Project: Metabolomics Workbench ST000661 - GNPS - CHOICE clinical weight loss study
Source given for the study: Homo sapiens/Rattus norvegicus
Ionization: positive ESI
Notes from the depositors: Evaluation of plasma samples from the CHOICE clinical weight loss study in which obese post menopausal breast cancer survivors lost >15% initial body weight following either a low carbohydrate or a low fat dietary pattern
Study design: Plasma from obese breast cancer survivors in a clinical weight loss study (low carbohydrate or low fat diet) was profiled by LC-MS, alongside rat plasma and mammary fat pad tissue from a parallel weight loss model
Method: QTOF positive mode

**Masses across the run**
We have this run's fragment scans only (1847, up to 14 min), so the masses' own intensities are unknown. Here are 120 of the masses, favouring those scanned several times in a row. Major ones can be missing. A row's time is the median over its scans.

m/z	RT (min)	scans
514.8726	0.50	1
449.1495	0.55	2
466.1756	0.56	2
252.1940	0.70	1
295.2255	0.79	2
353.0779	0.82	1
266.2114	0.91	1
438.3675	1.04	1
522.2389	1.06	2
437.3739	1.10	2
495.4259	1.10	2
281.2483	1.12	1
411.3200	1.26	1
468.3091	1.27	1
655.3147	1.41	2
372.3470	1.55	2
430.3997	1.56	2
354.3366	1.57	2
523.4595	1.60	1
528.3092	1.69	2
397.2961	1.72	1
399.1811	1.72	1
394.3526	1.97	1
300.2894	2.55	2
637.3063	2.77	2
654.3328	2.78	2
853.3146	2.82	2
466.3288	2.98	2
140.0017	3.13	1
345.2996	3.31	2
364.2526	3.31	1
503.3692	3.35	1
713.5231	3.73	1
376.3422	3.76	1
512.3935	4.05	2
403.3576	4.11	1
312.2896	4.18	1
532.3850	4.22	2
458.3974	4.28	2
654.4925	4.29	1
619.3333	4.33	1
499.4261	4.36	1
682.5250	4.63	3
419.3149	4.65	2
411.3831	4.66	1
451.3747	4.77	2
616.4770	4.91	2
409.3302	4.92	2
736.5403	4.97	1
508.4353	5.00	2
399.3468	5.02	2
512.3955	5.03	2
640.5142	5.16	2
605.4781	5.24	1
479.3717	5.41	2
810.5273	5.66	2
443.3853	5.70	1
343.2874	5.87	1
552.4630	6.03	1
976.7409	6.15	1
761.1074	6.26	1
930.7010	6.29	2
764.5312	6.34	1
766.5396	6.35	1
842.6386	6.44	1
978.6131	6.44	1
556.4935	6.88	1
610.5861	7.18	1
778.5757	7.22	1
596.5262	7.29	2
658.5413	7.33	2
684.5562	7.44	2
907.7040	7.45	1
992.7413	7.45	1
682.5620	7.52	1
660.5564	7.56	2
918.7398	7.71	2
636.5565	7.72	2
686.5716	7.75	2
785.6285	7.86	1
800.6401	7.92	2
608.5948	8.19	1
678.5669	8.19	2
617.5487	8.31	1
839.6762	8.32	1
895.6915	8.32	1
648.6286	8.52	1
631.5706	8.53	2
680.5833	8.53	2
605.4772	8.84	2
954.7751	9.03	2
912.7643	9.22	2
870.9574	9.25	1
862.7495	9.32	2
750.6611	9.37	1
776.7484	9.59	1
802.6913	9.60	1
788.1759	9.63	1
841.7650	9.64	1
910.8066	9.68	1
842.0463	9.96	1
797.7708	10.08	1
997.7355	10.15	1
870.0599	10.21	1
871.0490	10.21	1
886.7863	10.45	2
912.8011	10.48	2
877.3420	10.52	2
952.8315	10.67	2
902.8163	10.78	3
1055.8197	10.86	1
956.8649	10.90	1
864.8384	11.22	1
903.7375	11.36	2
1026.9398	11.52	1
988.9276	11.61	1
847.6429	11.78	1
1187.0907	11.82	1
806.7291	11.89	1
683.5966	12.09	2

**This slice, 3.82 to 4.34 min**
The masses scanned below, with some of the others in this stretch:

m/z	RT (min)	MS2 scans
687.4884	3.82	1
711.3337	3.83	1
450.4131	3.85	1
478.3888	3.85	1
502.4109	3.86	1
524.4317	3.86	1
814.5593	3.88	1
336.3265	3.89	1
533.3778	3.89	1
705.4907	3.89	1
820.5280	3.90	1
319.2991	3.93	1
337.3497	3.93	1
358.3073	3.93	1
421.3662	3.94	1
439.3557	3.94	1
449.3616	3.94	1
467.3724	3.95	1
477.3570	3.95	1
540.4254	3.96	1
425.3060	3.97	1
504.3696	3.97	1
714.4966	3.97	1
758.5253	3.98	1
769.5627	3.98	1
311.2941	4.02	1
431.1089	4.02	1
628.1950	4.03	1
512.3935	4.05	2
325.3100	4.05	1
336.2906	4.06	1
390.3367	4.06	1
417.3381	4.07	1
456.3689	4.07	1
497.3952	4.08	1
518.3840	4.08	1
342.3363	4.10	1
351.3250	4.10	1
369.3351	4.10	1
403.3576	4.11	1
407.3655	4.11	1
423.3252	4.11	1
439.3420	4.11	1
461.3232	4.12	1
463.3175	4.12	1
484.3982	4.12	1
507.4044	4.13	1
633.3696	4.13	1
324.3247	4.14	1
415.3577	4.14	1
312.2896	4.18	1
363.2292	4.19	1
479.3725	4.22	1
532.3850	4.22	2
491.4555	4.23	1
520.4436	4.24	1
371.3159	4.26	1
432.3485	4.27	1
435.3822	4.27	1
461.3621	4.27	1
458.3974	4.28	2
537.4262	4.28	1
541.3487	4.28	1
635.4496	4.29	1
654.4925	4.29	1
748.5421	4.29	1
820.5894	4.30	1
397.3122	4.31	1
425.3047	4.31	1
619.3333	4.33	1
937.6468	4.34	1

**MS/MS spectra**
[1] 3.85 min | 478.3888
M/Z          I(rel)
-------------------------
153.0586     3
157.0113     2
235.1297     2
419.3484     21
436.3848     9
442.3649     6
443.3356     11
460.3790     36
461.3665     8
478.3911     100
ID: Composition C29H52NO4+; not identified further. A better scan would help confirm this.

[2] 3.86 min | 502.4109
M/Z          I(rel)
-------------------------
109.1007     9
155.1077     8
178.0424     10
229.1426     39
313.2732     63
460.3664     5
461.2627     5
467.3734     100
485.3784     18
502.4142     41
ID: Best ion formula, uncertain: C28H56NO6+.
Peaks: 109.1007 C8H13+; 155.1077 C9H15O2+; 229.1426 C12H21O4+; 313.2732 C19H37O3+ (loss of C9H19NO3); 460.3664 C25H50NO6+ (loss of C3H6); 467.3734 C28H51O5+ (loss of H2O + NH3); 502.4142 C28H56NO6+ precursor

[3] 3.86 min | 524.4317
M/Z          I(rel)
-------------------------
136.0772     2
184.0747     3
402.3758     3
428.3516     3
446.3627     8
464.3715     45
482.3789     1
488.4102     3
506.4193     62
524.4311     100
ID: Best ion formula, uncertain: C31H58NO5+.
Peaks: 402.3758 C27H48NO+ (loss of C4H10O4); 428.3516 C28H46NO2+; 446.3627 C28H48NO3+; 488.4102 C31H54NO3+ (loss of 2 H2O); 506.4193 C31H56NO4+ (loss of H2O); 524.4311 C31H58NO5+ precursor

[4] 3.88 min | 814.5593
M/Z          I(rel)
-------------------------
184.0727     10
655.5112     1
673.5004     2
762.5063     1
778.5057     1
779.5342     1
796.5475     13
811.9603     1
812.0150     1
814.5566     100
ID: Best ion formula, uncertain: C44H81NO10P+.
Peaks: 184.0727 C5H15NO4P+; 762.5063 C43H73NO8P+; 796.5475 C44H79NO9P+ (loss of H2O); 814.5566 C44H81NO10P+ precursor

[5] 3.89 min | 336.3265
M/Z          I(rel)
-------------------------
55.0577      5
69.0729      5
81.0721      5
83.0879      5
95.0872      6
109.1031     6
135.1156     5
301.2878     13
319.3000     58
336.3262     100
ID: Composition C22H42NO+; not identified further.
Peaks: 301.2878 C22H37+ (loss of H2O + NH3); 319.3000 C22H39O+ (loss of NH3); 336.3262 C22H42NO+ precursor

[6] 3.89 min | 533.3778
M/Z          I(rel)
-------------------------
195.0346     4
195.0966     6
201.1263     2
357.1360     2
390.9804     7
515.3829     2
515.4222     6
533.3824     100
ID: Best ion formula, uncertain: C30H54NaO6+. Another ion of the same compound would help confirm this.

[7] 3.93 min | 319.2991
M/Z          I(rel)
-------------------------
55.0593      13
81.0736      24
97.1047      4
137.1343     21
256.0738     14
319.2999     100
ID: Best ion formula, uncertain: C22H39O+. Another ion of the same compound would help confirm this.

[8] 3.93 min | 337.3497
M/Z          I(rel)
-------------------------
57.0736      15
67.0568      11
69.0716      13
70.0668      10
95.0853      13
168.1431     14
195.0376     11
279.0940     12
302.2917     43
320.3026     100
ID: Low-mass fragments fit 95.0853 C7H11+. Formula: undetermined. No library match.

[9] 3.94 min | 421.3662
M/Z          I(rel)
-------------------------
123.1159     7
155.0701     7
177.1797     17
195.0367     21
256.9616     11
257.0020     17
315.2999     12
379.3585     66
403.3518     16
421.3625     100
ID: Precursor loses C2H2O to 379.3585. Formula: undetermined. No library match.

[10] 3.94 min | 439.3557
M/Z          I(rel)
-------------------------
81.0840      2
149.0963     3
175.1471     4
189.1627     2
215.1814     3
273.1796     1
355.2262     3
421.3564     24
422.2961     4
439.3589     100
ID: Best ion formula, uncertain: C30H47O2+. A better scan would help confirm this.

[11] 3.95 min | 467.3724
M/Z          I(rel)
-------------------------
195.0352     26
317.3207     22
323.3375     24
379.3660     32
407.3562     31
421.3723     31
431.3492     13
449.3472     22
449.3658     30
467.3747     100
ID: Best ion formula, uncertain: C28H51O5+. A better scan would help confirm this.

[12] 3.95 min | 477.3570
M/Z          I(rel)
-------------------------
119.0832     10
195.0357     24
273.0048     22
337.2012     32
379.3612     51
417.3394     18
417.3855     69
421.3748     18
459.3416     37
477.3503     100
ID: Best ion formula, uncertain: C29H49O5+. A better scan would help confirm this.

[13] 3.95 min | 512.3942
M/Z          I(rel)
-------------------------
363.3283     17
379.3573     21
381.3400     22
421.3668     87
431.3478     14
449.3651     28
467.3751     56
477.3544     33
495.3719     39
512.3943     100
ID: Composition C29H54NO6+; not identified further.
Peaks: 363.3283 C24H43O2+ (loss of C5H11NO4); 379.3573 C25H47O2+ (loss of C4H7NO4); 421.3668 C27H49O3+ (loss of C2H5NO3); 449.3651 C28H49O4+ (loss of CH5NO2); 467.3751 C28H51O5+ (loss of CH3NO); 495.3719 C29H51O6+ (loss of NH3); 512.3943 C29H54NO6+ precursor

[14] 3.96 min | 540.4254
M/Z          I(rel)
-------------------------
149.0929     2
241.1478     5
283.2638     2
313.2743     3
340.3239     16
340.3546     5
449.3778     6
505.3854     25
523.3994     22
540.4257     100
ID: Best ion formula, uncertain: C31H58NO6+.
Ranked candidates for C31H54O6 [M+NH4]+: CCCCCCCCCCCCCCCC(=O)C1=C(O)C(CC(=O)OCCCCCCCCC)OC1=O 14%; none of these 86%
Peaks: 241.1478 C16H19NO+•; 283.2638 C18H35O2+; 313.2743 C19H37O3+; 340.3239 C21H42NO2+; 523.3994 C31H55O6+ (loss of NH3); 540.4257 C31H58NO6+ precursor

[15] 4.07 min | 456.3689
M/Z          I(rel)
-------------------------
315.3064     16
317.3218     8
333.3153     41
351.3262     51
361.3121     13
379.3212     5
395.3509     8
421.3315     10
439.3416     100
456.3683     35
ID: C26H50NO5+; most likely C26H46O5 as [M+NH4]+. No structure assigned.
Ranked candidates for C26H46O5 [M+NH4]+: CCCCCCCCCCCCCCCCCC=C1CC(CO)(COC(C)=O)OC1=O 46%; none of these 54%
Peaks: 315.3064 C23H39+; 317.3218 C23H41+ (loss of C3H9NO5); 333.3153 C23H41O+ (loss of C3H9NO4); 351.3262 C23H43O2+ (loss of C3H7NO3); 361.3121 C24H41O2+; 379.3212 C24H43O3+ (loss of C2H7NO2); 395.3509 C25H47O3+ (loss of CH3NO2); 421.3315 C26H45O4+ (loss of H2O + NH3); 439.3416 C26H47O5+ (loss of NH3); 456.3683 C26H50NO5+ precursor

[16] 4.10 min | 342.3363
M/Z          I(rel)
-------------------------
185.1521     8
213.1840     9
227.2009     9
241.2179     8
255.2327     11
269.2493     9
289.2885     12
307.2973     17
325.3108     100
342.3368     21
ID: Composition C21H44NO2+; not identified further.
Ranked candidates for C21H40O2 [M+NH4]+: 10-[(1R,2S)-2-octylcyclopropyl]decanoic acid, CCCCCCCCC1CC1CCCCCCCCCC(=O)O 10%; none of these 90%
Peaks: 227.2009 C14H27O2+ (loss of C7H17N); 241.2179 C15H29O2+ (loss of C6H15N); 255.2327 C16H31O2+ (loss of C5H13N); 269.2493 C17H33O2+ (loss of C4H11N); 289.2885 C21H37+ (loss of 2 H2O + NH3); 325.3108 C21H41O2+ (loss of NH3); 342.3368 C21H44NO2+ precursor

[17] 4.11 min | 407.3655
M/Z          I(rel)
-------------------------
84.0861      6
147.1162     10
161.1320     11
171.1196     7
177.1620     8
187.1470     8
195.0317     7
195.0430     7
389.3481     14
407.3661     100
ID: Best ion formula, uncertain: C30H47+. A better scan would help confirm this.

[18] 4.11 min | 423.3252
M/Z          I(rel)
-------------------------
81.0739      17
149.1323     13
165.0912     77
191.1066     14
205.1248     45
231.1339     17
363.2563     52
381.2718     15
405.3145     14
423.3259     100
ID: Composition C29H43O2+; not identified further.

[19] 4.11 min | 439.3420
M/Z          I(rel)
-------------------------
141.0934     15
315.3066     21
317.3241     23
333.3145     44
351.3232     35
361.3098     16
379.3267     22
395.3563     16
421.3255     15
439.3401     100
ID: Appears at about the same time as scan 15, and together they fit one molecule, C26H46O5, as [M+NH4]+ there and [M+H]+ here. So this ion is probably C26H47O5+.

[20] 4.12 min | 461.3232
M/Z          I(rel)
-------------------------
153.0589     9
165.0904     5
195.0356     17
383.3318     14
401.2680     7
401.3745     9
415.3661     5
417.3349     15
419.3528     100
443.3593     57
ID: Elutes with scan 15, and together they fit one molecule, C26H46O5, as [M+NH4]+ there and [M+Na]+ here. So this ion is probably C26H46NaO5+.

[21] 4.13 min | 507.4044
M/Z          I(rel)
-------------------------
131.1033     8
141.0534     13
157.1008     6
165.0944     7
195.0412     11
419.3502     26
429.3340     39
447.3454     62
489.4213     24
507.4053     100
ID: Best ion formula, uncertain: C31H55O5+. A better scan would help confirm this.

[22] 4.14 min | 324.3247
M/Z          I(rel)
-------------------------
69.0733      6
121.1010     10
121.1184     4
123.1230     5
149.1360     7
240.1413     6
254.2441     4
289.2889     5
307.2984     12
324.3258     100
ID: Best ion formula, uncertain: C21H42NO+.

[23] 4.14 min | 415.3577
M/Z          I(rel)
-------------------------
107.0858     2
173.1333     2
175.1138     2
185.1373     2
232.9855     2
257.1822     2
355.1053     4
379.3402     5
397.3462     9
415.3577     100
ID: Best ion formula, uncertain: C28H47O2+. A better scan would help confirm this.

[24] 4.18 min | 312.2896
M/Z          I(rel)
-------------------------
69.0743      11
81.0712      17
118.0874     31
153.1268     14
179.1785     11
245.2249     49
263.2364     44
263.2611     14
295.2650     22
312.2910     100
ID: Best ion formula, uncertain: C19H38NO2+. A better scan would help confirm this.
Peaks: 81.0712 C6H9+; 118.0874 C5H12NO2+ (loss of C14H26); 153.1268 C10H17O+ (loss of C9H21NO); 263.2364 C18H31O+; 295.2650 C19H35O2+ (loss of NH3); 312.2910 C19H38NO2+ precursor

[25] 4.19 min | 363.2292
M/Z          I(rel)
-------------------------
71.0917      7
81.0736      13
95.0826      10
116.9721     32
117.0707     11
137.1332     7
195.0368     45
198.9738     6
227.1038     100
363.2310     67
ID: Low-mass fragments fit 137.1332 C10H17+, 117.0707 C9H9+. Formula: undetermined. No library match.

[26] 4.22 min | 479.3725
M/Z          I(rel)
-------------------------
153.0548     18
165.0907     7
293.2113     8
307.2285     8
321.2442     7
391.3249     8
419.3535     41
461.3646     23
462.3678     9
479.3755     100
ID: C29H51O5+; most likely C29H50O5 as [M+H]+. No structure assigned.
Peaks: 153.0548 C8H9O3+; 165.0907 C10H13O2+; 293.2113 C18H29O3+ (loss of C11H22O2); 307.2285 C19H31O3+ (loss of C10H20O2); 321.2442 C20H33O3+ (loss of C9H18O2); 419.3535 C27H47O3+ (loss of C2H4O2); 461.3646 C29H49O4+ (loss of H2O); 479.3755 C29H51O5+ precursor

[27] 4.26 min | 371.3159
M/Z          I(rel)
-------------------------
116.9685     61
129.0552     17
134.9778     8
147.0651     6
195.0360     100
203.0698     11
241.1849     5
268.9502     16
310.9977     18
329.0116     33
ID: Best ion formula, uncertain: C22H43O4+. A better scan would help confirm this. Much of the strong signal is not assigned to this ion.

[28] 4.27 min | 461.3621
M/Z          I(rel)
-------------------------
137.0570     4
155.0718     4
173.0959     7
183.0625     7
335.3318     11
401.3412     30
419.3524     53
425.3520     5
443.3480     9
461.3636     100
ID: Composition C29H49O4+; not identified further.
Peaks: 155.0718 C8H11O3+; 173.0959 C12H13O+; 335.3318 C23H43O+ (loss of C6H6O3); 401.3412 C27H45O2+ (loss of C2H4O2); 419.3524 C27H47O3+ (loss of C2H2O); 461.3636 C29H49O4+ precursor

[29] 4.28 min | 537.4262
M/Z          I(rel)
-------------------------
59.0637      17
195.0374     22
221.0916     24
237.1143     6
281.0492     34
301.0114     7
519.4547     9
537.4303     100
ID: Best ion formula, uncertain: C31H57N2O5+. Another ion of the same compound would help confirm this.

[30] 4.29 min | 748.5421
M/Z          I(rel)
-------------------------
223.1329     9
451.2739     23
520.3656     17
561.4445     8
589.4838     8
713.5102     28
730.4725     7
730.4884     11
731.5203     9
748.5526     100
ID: Precursor loses NH3 to 731.5203, H2O + NH3 to 713.5102. Formula: undetermined. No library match.

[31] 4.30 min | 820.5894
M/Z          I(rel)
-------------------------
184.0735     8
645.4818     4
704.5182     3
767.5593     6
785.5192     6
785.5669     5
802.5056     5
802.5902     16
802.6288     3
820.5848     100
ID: Formula only (level 4): ion C47H83NO8P+; adduct uncertain.
Peaks: 184.0735 C5H15NO4P+; 704.5182 C45H71NO3P+; 767.5593 C44H80O8P+ (loss of C3H3N); 820.5848 C47H83NO8P+ precursor

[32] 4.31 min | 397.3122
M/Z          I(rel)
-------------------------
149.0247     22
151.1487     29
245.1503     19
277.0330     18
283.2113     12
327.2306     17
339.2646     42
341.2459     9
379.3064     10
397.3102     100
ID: Low-mass fragments fit 151.1487 C11H19+. Formula: undetermined. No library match.

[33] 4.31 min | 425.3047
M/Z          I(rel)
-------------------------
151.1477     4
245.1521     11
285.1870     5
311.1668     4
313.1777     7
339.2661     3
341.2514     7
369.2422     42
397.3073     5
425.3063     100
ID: Best ion formula, uncertain: C28H41O3+. A better scan would help confirm this.
Peaks: 151.1477 C11H19+; 285.1870 C19H25O2+ (loss of C9H16O); 311.1668 C20H23O3+ (loss of C8H18); 369.2422 C24H33O3+ (loss of C4H8); 425.3063 C28H41O3+ precursor

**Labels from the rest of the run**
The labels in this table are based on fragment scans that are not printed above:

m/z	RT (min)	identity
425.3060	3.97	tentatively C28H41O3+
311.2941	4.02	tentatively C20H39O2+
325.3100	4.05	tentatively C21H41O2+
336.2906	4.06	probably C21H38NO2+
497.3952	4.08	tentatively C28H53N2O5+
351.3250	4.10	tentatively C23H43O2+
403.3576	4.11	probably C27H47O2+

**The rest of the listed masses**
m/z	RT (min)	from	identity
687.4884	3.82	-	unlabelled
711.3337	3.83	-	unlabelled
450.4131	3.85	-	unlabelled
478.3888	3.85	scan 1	probably C29H52NO4+
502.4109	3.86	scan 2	tentatively C28H56NO6+
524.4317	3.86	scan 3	tentatively C31H58NO5+
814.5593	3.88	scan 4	tentatively C44H81NO10P+
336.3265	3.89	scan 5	C22H42NO+
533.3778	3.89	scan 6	tentatively C30H54NaO6+
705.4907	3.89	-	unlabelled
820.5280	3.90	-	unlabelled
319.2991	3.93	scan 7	tentatively C22H39O+
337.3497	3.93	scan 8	unlabelled
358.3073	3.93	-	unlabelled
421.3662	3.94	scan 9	unlabelled
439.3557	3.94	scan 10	tentatively C30H47O2+
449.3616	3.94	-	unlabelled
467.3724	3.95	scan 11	tentatively C28H51O5+
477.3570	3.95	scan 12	tentatively C29H49O5+
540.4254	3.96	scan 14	tentatively C31H58NO6+
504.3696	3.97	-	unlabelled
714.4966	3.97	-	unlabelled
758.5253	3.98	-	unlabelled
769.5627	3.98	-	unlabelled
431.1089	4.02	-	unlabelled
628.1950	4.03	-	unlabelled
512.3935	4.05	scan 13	C29H54NO6+
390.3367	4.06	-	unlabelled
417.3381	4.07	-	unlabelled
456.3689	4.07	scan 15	probably C26H46O5 [M+NH4]+
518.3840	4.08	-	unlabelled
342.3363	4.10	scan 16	C21H44NO2+
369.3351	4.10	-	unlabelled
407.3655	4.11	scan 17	tentatively C30H47+
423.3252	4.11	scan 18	probably C29H43O2+
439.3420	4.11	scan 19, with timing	probably [M+H]+ of the molecule that gives 456.3689 (C26H46O5)
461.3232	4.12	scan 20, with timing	probably [M+Na]+ of the molecule that gives 456.3689 (C26H46O5)
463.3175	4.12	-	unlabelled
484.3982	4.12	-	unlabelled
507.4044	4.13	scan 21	tentatively C31H55O5+
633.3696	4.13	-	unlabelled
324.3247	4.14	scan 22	tentatively C21H42NO+
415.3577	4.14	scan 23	tentatively C28H47O2+
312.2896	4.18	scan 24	tentatively C19H38NO2+
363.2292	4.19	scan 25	unlabelled
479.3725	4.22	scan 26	probably C29H50O5 [M+H]+
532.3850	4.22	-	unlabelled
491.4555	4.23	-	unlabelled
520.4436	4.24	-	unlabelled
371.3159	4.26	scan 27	tentatively C22H43O4+ (the spectrum may be mixed)
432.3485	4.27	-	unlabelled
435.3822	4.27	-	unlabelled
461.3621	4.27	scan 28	C29H49O4+
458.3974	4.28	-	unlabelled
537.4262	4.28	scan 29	tentatively C31H57N2O5+
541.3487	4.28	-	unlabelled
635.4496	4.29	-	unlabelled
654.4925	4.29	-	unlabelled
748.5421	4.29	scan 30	unlabelled
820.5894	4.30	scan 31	C47H83NO8P+
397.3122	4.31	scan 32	unlabelled
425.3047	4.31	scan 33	tentatively C28H41O3+
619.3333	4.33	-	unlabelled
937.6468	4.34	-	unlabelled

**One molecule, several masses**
- At 4.07 min, 3 masses probably come from one molecule, C26H46O5: 456.3689 [M+NH4]+, 439.3420 [M+H]+ and 461.3232 [M+Na]+.